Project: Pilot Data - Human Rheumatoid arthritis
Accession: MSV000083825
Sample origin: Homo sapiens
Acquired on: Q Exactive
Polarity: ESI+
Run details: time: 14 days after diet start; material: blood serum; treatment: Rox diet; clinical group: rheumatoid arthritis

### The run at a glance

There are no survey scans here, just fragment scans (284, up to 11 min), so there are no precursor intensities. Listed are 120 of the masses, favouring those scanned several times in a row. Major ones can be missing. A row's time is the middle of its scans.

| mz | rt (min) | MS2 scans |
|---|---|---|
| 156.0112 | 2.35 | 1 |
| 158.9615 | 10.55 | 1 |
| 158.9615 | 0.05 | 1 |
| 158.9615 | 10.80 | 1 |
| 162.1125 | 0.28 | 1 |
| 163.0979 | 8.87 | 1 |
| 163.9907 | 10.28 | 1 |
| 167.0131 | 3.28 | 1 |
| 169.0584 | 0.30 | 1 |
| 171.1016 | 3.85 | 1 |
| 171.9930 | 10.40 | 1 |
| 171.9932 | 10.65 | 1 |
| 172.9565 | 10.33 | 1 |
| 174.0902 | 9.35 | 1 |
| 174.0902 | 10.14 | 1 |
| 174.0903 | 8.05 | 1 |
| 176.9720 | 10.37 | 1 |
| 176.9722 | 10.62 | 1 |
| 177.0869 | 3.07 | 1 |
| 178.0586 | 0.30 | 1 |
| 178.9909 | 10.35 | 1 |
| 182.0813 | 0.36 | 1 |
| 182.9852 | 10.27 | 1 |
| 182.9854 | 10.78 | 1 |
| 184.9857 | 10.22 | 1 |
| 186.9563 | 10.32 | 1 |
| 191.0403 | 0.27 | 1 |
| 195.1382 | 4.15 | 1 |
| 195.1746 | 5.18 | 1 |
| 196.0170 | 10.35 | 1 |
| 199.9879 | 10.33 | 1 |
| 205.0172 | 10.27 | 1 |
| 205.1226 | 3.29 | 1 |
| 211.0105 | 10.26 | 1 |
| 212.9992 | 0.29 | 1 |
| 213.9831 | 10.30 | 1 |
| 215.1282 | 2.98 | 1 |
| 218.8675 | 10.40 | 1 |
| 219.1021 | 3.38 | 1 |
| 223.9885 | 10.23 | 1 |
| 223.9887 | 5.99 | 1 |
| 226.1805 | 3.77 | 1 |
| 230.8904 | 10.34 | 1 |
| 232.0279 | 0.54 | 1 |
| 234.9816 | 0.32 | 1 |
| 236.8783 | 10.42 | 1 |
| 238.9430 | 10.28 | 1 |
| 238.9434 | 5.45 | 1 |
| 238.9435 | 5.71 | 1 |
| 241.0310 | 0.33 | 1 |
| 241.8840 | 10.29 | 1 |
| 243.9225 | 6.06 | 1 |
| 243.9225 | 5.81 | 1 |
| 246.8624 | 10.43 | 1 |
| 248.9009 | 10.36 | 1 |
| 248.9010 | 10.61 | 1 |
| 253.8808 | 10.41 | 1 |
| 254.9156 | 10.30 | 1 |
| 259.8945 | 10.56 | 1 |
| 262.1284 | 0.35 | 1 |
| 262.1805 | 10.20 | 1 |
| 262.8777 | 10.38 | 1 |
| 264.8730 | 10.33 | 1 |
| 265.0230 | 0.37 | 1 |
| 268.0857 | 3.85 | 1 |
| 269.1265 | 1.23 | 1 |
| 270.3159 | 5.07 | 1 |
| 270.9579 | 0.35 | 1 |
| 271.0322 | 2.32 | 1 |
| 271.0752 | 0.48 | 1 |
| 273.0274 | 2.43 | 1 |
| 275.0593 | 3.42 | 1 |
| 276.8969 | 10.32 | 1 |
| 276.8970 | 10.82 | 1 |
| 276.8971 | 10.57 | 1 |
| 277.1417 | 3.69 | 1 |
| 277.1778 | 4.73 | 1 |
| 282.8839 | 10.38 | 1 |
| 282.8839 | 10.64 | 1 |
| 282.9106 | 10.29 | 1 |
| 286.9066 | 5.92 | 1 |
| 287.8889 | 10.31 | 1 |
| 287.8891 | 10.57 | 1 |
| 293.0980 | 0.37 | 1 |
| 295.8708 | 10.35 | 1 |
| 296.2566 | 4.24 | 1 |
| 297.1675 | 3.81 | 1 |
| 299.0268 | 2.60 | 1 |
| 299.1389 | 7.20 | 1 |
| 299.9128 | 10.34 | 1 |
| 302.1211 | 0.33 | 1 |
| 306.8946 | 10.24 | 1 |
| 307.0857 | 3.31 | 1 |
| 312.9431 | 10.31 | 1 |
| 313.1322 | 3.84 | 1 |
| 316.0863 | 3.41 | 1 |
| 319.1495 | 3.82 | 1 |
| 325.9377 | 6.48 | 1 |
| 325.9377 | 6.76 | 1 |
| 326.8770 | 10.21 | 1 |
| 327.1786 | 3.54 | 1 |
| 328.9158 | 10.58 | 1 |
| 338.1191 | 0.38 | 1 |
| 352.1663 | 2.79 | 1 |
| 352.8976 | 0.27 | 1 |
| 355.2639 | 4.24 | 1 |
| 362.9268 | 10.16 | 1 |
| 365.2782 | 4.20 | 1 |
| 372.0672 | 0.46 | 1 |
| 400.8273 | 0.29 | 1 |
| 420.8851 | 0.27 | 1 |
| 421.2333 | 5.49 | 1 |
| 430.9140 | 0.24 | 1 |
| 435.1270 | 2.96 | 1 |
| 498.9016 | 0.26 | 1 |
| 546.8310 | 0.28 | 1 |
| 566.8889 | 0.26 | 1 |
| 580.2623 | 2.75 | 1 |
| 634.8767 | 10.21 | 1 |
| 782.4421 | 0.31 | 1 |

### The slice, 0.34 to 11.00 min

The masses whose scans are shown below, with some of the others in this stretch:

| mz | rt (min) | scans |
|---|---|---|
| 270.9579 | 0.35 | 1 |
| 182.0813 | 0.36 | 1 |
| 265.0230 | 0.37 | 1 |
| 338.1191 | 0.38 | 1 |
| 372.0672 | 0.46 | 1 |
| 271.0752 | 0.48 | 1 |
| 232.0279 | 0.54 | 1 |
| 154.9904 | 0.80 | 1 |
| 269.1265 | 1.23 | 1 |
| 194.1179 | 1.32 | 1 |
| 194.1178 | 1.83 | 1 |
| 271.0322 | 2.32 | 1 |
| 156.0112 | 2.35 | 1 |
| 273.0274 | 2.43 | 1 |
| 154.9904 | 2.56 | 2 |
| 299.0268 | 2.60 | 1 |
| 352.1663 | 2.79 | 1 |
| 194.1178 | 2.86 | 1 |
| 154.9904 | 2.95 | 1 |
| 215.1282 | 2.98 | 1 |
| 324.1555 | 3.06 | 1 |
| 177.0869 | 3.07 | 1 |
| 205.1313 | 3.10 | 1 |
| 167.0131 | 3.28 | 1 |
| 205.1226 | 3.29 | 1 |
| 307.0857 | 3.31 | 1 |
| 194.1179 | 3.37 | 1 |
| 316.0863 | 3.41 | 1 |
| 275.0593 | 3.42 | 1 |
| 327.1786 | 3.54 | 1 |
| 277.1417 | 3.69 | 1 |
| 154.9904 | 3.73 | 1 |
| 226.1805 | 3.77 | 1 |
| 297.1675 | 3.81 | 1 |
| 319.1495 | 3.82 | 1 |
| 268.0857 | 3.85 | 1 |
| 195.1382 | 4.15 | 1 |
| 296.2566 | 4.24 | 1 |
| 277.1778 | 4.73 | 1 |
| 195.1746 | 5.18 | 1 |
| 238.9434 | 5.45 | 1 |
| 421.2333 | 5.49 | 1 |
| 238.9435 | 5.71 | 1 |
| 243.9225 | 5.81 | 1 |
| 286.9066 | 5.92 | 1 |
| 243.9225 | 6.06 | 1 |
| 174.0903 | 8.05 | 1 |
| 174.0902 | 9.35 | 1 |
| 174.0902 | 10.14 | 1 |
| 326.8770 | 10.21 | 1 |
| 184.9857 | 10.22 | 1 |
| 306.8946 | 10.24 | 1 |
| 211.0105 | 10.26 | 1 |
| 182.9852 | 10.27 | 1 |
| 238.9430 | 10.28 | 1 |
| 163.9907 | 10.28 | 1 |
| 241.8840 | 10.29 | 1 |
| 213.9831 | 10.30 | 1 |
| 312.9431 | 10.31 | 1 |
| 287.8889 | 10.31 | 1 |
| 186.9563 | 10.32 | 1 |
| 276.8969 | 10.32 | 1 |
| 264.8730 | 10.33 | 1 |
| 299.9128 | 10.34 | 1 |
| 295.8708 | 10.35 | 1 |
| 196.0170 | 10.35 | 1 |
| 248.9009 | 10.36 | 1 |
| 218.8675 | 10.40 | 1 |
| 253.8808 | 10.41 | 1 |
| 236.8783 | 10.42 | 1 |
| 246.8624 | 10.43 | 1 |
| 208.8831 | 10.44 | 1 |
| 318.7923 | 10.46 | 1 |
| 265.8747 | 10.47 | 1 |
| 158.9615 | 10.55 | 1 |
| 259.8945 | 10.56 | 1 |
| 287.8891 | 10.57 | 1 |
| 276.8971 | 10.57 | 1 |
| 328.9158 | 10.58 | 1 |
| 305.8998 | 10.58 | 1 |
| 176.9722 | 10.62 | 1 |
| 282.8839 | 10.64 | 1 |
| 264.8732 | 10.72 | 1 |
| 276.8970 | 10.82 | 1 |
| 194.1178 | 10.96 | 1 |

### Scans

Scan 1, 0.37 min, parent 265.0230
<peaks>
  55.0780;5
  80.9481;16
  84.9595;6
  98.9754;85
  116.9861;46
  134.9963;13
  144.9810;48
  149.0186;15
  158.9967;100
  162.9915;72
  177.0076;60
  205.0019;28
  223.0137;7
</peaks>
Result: Probably not a sample metabolite as such: calcium adduct ion, CaC7H13O8+.

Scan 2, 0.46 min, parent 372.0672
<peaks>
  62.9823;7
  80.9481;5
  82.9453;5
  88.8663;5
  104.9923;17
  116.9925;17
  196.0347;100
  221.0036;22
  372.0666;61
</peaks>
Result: Tentative formulas, best first: C15H19NO6PS+, score 0.78. Top candidate: [M+H]+ of C15H18NO6PS. Neutral losses: C6H8O6 to 196.0347.

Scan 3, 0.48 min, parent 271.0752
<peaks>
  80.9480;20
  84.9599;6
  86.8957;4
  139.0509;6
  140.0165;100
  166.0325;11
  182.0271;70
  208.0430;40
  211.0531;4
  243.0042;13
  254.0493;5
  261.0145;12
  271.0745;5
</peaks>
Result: [M+H]+ of C11H14N2O4S; best candidate, uncertain: 3-(Cystein-S-yl)paracetamol, CC(=O)Nc1ccc(O)c(SCC(N)C(=O)O)c1. Likely class: Carboxylic acids and derivatives.
Peak formulas, by exact mass: 139.0509 C6H7N2O2+; 140.0165 C6H6NOS+; 166.0325 C8H8NOS+; 182.0271 C8H8NO2S+; 208.0430 C10H10NO2S+; 211.0531 C9H11N2O2S+; 254.0493 C11H12NO4S+; 271.0745 precursor
Possible structures for C11H14N2O4S [M+H]+ (probability): 0.67 3-(Cystein-S-yl)paracetamol, CC(=O)Nc1ccc(O)c(SCC(N)C(=O)O)c1; 0.33 not listed

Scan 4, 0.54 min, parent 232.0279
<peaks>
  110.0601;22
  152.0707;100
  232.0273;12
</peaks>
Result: [M+H]+ of C8H9NO5S; best candidate, uncertain: Paracetamol sulfate, CC(=O)Nc1ccc(OS(=O)(=O)O)cc1. Likely class: Organic sulfuric acids and derivatives.
Peak formulas, by exact mass: 110.0601 C6H8NO+; 152.0707 C8H10NO2+; 232.0273 precursor
Possible structures for C8H9NO5S [M+H]+ (probability): 0.62 Paracetamol sulfate, CC(=O)Nc1ccc(OS(=O)(=O)O)cc1; 0.03 (3-acetamidophenyl) hydrogen sulfate, CC(=O)Nc1cccc(OS(=O)(=O)O)c1; 0.35 not listed

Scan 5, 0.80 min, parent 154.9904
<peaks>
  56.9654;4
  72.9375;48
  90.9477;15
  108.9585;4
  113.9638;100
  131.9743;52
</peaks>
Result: Reads as inorganic or metal-containing ion.

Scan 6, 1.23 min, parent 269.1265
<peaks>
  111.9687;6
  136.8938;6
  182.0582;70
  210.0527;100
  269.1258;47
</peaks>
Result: Best ion formula, uncertain: C14H18N2NaO2+.
Peak formulas, by exact mass: 182.0582 C10H9NNaO+; 210.0527 C11H9NNaO2+; 269.1258 precursor
Possible structures for C14H18N2O2 [M+Na]+ (probability): 0.11 Quinterenol, CC(C)NCC(O)c1ccc(O)c2ncccc12; 0.89 not listed

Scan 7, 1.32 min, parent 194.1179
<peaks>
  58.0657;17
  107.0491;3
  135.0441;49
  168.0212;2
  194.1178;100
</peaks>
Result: [M]+ of C11H16NO2; best candidate, uncertain: (4-carboxyphenyl)methyl-trimethylazanium, C[N+](C)(C)Cc1ccc(C(=O)O)cc1.
Peak formulas, by exact mass: 58.0657 C3H8N+; 107.0491 C7H7O+; 135.0441 C8H7O2+; 194.1178 precursor
Possible structures for C11H16NO2 [M]+ (probability): 0.58 (4-carboxyphenyl)methyl-trimethylazanium, C[N+](C)(C)Cc1ccc(C(=O)O)cc1; 0.06 (3-carboxyphenyl)methyl-trimethylazanium, C[N+](C)(C)Cc1cccc(C(=O)O)c1; 0.36 not listed

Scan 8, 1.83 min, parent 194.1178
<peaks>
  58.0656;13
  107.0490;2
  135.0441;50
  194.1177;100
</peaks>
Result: [M]+ of C11H16NO2; best candidate, uncertain: (4-carboxyphenyl)methyl-trimethylazanium, C[N+](C)(C)Cc1ccc(C(=O)O)cc1.
Peak formulas, by exact mass: 58.0656 C3H8N+; 107.0490 C7H7O+; 135.0441 C8H7O2+; 194.1177 precursor
Possible structures for C11H16NO2 [M]+ (probability): 0.58 (4-carboxyphenyl)methyl-trimethylazanium, C[N+](C)(C)Cc1ccc(C(=O)O)cc1; 0.06 (3-carboxyphenyl)methyl-trimethylazanium, C[N+](C)(C)Cc1cccc(C(=O)O)c1; 0.36 not listed

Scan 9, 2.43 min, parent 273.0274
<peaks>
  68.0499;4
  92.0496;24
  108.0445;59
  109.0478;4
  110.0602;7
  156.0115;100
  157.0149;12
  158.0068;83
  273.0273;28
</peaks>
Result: No confident match or formula.

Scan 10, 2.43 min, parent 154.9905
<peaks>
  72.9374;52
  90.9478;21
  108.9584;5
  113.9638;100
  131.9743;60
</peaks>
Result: Reads as inorganic or metal-containing ion.

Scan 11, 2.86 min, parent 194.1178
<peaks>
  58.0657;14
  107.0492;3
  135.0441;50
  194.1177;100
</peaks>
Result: [M]+ of C11H16NO2; best candidate, uncertain: (4-carboxyphenyl)methyl-trimethylazanium, C[N+](C)(C)Cc1ccc(C(=O)O)cc1.
Peak formulas, by exact mass: 58.0657 C3H8N+; 107.0492 C7H7O+; 135.0441 C8H7O2+; 194.1177 precursor
Possible structures for C11H16NO2 [M]+ (probability): 0.58 (4-carboxyphenyl)methyl-trimethylazanium, C[N+](C)(C)Cc1ccc(C(=O)O)cc1; 0.06 (3-carboxyphenyl)methyl-trimethylazanium, C[N+](C)(C)Cc1cccc(C(=O)O)c1; 0.36 not listed

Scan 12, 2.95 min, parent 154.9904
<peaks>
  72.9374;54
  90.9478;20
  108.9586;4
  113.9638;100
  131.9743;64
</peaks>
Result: Reads as inorganic or metal-containing ion.

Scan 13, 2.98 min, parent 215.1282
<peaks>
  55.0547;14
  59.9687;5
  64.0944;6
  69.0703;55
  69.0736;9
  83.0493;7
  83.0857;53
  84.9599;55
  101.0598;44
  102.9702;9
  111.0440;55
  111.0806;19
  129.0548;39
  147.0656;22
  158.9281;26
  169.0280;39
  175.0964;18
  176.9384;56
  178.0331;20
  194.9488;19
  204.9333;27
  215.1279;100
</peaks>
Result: C11H19O4+; most likely C11H18O4 as [M+H]+. No structure assigned. This scan alone may not settle the call.
Peak formulas, by exact mass: 55.0547 C4H7+; 69.0703 C5H9+; 83.0493 C5H7O+; 83.0857 C6H11+; 101.0598 C5H9O2+; 111.0440 C6H7O2+; 111.0806 C7H11O+; 129.0548 C6H9O3+; 147.0656 C6H11O4+; 175.0964 C8H15O4+; 215.1279 precursor
Possible structures for C11H18O4 [M+H]+ (probability): 0.21 1,5-dioxacyclotridecane-6,13-dione, O=C1CCCCCCC(=O)OCCCO1; 0.16 2-methyl-1,4-dioxacyclododecane-5,12-dione, CC1COC(=O)CCCCCCC(=O)O1; 0.63 not listed

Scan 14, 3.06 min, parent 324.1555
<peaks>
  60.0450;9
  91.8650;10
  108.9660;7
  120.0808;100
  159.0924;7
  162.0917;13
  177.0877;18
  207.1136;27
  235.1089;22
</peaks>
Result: [M+H]+ of C15H21N3O5; probably Phe-Ser-Ala, CC(NC(=O)C(CO)NC(=O)C(N)Cc1ccccc1)C(=O)O or a near isomer.
Peak formulas, by exact mass: 60.0450 C2H6NO+; 120.0808 C8H10N+; 159.0924 C10H11N2+; 162.0917 C10H12NO+; 177.0877 C6H13N2O4+; 207.1136 C11H15N2O2+; 235.1089 C12H15N2O3+

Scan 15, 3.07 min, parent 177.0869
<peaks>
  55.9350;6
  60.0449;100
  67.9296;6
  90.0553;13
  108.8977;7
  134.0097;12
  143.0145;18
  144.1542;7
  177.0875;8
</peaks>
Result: Best ion formula, uncertain: C6H13N2O4+. Possibly formed in the source.
Peak formulas, by exact mass: 60.0449 C2H6NO+; 90.0553 C3H8NO2+; 177.0875 precursor

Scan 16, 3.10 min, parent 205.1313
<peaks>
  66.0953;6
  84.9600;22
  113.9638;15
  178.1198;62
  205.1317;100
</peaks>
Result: Best ion formula, uncertain: C10H18N2NaO+.
Peak formulas, by exact mass: 178.1198 C9H17NNaO+; 205.1317 precursor

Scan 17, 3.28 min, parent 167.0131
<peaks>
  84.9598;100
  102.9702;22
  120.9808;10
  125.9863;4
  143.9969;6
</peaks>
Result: Reads as inorganic or metal-containing ion.

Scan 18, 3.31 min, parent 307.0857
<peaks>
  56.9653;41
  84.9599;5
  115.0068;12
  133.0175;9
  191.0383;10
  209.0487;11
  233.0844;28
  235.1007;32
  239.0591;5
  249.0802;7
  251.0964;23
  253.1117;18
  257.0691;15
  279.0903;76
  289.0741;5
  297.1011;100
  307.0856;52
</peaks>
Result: Probably not a sample metabolite as such: calcium adduct ion, CaC14H19O5+.

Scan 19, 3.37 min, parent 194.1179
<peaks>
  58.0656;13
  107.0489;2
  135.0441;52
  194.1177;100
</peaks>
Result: [M]+ of C11H16NO2; best candidate, uncertain: (4-carboxyphenyl)methyl-trimethylazanium, C[N+](C)(C)Cc1ccc(C(=O)O)cc1.
Peak formulas, by exact mass: 58.0656 C3H8N+; 107.0489 C7H7O+; 135.0441 C8H7O2+; 194.1177 precursor
Possible structures for C11H16NO2 [M]+ (probability): 0.58 (4-carboxyphenyl)methyl-trimethylazanium, C[N+](C)(C)Cc1ccc(C(=O)O)cc1; 0.06 (3-carboxyphenyl)methyl-trimethylazanium, C[N+](C)(C)Cc1cccc(C(=O)O)c1; 0.36 not listed

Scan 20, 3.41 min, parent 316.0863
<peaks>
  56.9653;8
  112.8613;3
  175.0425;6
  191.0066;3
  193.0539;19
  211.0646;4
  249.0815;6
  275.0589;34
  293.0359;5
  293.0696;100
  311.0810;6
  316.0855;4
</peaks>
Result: Probably not a sample metabolite as such: calcium adduct ion, CaC15H18NO4+.

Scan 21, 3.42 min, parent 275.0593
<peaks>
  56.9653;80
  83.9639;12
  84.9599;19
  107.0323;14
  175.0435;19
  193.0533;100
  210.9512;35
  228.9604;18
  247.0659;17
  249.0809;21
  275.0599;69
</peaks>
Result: Probably not a sample metabolite as such: calcium adduct ion, CaC13H15O4+.

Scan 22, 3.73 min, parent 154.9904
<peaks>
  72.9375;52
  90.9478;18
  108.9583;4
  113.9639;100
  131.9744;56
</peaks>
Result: Reads as inorganic or metal-containing ion.

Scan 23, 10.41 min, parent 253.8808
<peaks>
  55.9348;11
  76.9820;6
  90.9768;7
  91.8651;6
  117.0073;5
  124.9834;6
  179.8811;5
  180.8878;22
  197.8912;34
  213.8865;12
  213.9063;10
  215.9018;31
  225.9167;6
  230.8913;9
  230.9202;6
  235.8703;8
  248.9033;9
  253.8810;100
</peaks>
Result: Reads as inorganic or metal-containing ion.

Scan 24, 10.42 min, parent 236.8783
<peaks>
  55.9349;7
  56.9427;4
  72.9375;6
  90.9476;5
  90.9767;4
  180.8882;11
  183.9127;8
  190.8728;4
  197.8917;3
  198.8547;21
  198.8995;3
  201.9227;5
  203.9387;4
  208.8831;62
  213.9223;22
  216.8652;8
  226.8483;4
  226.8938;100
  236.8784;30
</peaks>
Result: Reads as inorganic or metal-containing ion.

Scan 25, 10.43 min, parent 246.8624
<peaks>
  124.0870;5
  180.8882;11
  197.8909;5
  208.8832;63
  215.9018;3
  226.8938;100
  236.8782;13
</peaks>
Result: Reads as inorganic or metal-containing ion.

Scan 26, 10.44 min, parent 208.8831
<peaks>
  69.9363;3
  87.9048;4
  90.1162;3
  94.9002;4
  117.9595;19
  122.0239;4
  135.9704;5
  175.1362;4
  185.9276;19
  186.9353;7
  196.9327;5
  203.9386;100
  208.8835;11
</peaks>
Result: Reads as inorganic or metal-containing ion.

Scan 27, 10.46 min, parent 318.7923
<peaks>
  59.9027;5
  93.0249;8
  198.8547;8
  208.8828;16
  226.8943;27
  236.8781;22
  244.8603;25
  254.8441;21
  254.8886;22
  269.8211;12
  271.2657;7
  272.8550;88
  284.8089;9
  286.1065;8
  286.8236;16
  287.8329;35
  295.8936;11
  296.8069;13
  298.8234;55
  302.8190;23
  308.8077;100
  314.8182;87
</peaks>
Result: Reads as inorganic or metal-containing ion.

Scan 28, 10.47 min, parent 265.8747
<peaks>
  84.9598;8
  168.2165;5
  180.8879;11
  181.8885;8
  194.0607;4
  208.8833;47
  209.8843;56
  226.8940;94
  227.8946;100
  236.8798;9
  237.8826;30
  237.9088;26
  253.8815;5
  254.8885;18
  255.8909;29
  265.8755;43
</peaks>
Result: Reads as inorganic or metal-containing ion.

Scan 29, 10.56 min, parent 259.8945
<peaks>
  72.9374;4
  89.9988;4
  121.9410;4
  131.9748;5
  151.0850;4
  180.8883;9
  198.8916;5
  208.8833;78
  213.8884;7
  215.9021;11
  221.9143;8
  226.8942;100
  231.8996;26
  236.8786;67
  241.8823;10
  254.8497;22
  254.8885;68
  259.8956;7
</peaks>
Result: Reads as inorganic or metal-containing ion.

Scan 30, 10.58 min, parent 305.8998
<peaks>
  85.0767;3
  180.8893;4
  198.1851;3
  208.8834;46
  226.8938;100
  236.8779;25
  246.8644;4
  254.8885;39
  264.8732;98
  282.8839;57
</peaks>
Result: Reads as inorganic or metal-containing ion.

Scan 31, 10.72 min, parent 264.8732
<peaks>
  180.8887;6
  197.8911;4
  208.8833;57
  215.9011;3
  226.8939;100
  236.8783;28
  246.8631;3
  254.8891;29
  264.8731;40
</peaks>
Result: Reads as inorganic or metal-containing ion.

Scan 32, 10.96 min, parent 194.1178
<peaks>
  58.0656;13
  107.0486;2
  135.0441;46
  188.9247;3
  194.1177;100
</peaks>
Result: [M]+ of C11H16NO2; best candidate, uncertain: (4-carboxyphenyl)methyl-trimethylazanium, C[N+](C)(C)Cc1ccc(C(=O)O)cc1.
Peak formulas, by exact mass: 58.0656 C3H8N+; 107.0486 C7H7O+; 135.0441 C8H7O2+; 194.1177 precursor
Possible structures for C11H16NO2 [M]+ (probability): 0.58 (4-carboxyphenyl)methyl-trimethylazanium, C[N+](C)(C)Cc1ccc(C(=O)O)cc1; 0.06 (3-carboxyphenyl)methyl-trimethylazanium, C[N+](C)(C)Cc1cccc(C(=O)O)c1; 0.36 not listed

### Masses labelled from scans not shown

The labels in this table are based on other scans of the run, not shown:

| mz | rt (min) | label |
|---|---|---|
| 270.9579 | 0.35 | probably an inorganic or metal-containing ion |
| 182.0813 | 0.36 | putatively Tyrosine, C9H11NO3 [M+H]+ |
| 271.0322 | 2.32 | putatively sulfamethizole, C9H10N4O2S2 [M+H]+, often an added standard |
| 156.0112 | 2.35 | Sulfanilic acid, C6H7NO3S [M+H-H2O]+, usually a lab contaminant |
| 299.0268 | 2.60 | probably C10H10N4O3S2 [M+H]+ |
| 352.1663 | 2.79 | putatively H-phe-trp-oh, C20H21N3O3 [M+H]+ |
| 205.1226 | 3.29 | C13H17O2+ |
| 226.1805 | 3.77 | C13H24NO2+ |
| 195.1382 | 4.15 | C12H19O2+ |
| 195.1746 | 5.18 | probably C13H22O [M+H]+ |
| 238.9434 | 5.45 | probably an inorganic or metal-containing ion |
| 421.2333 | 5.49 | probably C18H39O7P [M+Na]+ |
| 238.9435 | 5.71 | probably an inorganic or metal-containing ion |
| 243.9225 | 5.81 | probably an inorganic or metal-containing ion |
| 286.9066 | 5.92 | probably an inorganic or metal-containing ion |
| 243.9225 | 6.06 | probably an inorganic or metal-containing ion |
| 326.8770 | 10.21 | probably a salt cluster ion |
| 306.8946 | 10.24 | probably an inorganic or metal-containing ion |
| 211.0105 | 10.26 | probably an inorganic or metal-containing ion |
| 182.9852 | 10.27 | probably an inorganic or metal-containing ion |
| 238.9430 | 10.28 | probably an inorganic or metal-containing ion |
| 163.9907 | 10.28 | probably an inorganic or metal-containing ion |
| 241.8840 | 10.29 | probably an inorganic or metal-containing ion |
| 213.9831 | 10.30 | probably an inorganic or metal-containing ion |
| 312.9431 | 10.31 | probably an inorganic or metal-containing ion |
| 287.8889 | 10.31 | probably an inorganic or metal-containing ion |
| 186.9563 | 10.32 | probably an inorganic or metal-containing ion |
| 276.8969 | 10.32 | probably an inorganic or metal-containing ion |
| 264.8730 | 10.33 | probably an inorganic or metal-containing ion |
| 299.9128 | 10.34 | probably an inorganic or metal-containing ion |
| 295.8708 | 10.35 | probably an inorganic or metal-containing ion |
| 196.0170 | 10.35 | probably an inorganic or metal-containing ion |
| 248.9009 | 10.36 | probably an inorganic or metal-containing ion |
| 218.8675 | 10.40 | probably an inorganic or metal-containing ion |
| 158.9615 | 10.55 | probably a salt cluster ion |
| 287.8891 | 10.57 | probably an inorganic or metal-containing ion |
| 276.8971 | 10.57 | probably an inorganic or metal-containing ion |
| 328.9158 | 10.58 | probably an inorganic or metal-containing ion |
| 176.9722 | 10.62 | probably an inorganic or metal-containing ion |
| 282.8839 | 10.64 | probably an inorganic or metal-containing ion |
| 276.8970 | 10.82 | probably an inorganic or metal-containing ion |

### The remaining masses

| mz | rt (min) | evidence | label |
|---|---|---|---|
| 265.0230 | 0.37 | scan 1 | probably a calcium adduct ion |
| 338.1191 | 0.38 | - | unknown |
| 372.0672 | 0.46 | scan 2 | unknown |
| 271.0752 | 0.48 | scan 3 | tentatively 3-(Cystein-S-yl)paracetamol, C11H14N2O4S [M+H]+ |
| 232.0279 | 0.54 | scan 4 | tentatively Paracetamol sulfate, C8H9NO5S [M+H]+ |
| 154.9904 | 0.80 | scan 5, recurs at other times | probably an inorganic or metal-containing ion (perhaps background, or a peak's tail) |
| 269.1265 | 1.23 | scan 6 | tentatively C14H18N2NaO2+ |
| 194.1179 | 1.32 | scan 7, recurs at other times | tentatively (4-carboxyphenyl)methyl-trimethylazanium, C11H16NO2 [M]+, usually a lab contaminant (perhaps background, or a peak's tail) |
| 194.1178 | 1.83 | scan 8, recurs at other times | tentatively (4-carboxyphenyl)methyl-trimethylazanium, C11H16NO2 [M]+, usually a lab contaminant (perhaps background, or a peak's tail) |
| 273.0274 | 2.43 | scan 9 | unknown |
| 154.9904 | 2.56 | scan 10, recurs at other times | probably an inorganic or metal-containing ion (perhaps background, or a peak's tail) |
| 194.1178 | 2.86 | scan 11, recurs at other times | tentatively (4-carboxyphenyl)methyl-trimethylazanium, C11H16NO2 [M]+, usually a lab contaminant (perhaps background, or a peak's tail) |
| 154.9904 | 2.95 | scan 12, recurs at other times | probably an inorganic or metal-containing ion (perhaps background, or a peak's tail) |
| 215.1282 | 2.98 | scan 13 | probably C11H18O4 [M+H]+ |
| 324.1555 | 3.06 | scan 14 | likely Phe-Ser-Ala or an isomer, C15H21N3O5 [M+H]+ |
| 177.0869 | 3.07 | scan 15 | tentatively C6H13N2O4+ |
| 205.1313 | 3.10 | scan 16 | tentatively C10H18N2NaO+ |
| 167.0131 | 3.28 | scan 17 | probably an inorganic or metal-containing ion |
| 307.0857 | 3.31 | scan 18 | probably a calcium adduct ion |
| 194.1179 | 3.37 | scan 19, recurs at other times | tentatively (4-carboxyphenyl)methyl-trimethylazanium, C11H16NO2 [M]+, usually a lab contaminant (perhaps background, or a peak's tail) |
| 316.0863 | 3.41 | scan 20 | probably a calcium adduct ion |
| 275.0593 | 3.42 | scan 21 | probably a calcium adduct ion |
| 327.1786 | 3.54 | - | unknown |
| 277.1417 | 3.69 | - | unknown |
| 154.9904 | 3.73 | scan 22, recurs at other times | probably an inorganic or metal-containing ion (perhaps background, or a peak's tail) |
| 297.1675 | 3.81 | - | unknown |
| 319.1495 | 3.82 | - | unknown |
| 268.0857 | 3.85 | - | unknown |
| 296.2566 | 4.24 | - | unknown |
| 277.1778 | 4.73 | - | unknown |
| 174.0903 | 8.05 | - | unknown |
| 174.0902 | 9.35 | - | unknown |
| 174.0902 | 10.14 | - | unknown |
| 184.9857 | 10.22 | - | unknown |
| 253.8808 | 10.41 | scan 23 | probably an inorganic or metal-containing ion |
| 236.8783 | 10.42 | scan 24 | probably an inorganic or metal-containing ion |
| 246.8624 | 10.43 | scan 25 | probably an inorganic or metal-containing ion |
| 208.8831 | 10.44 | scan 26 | probably an inorganic or metal-containing ion |
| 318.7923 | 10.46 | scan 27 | probably an inorganic or metal-containing ion |
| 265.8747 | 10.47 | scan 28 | probably an inorganic or metal-containing ion |
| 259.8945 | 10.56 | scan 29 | probably an inorganic or metal-containing ion |
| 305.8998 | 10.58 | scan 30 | probably an inorganic or metal-containing ion |
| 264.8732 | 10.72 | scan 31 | probably an inorganic or metal-containing ion |
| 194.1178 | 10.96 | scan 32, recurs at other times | tentatively (4-carboxyphenyl)methyl-trimethylazanium, C11H16NO2 [M]+, usually a lab contaminant (perhaps background, or a peak's tail) |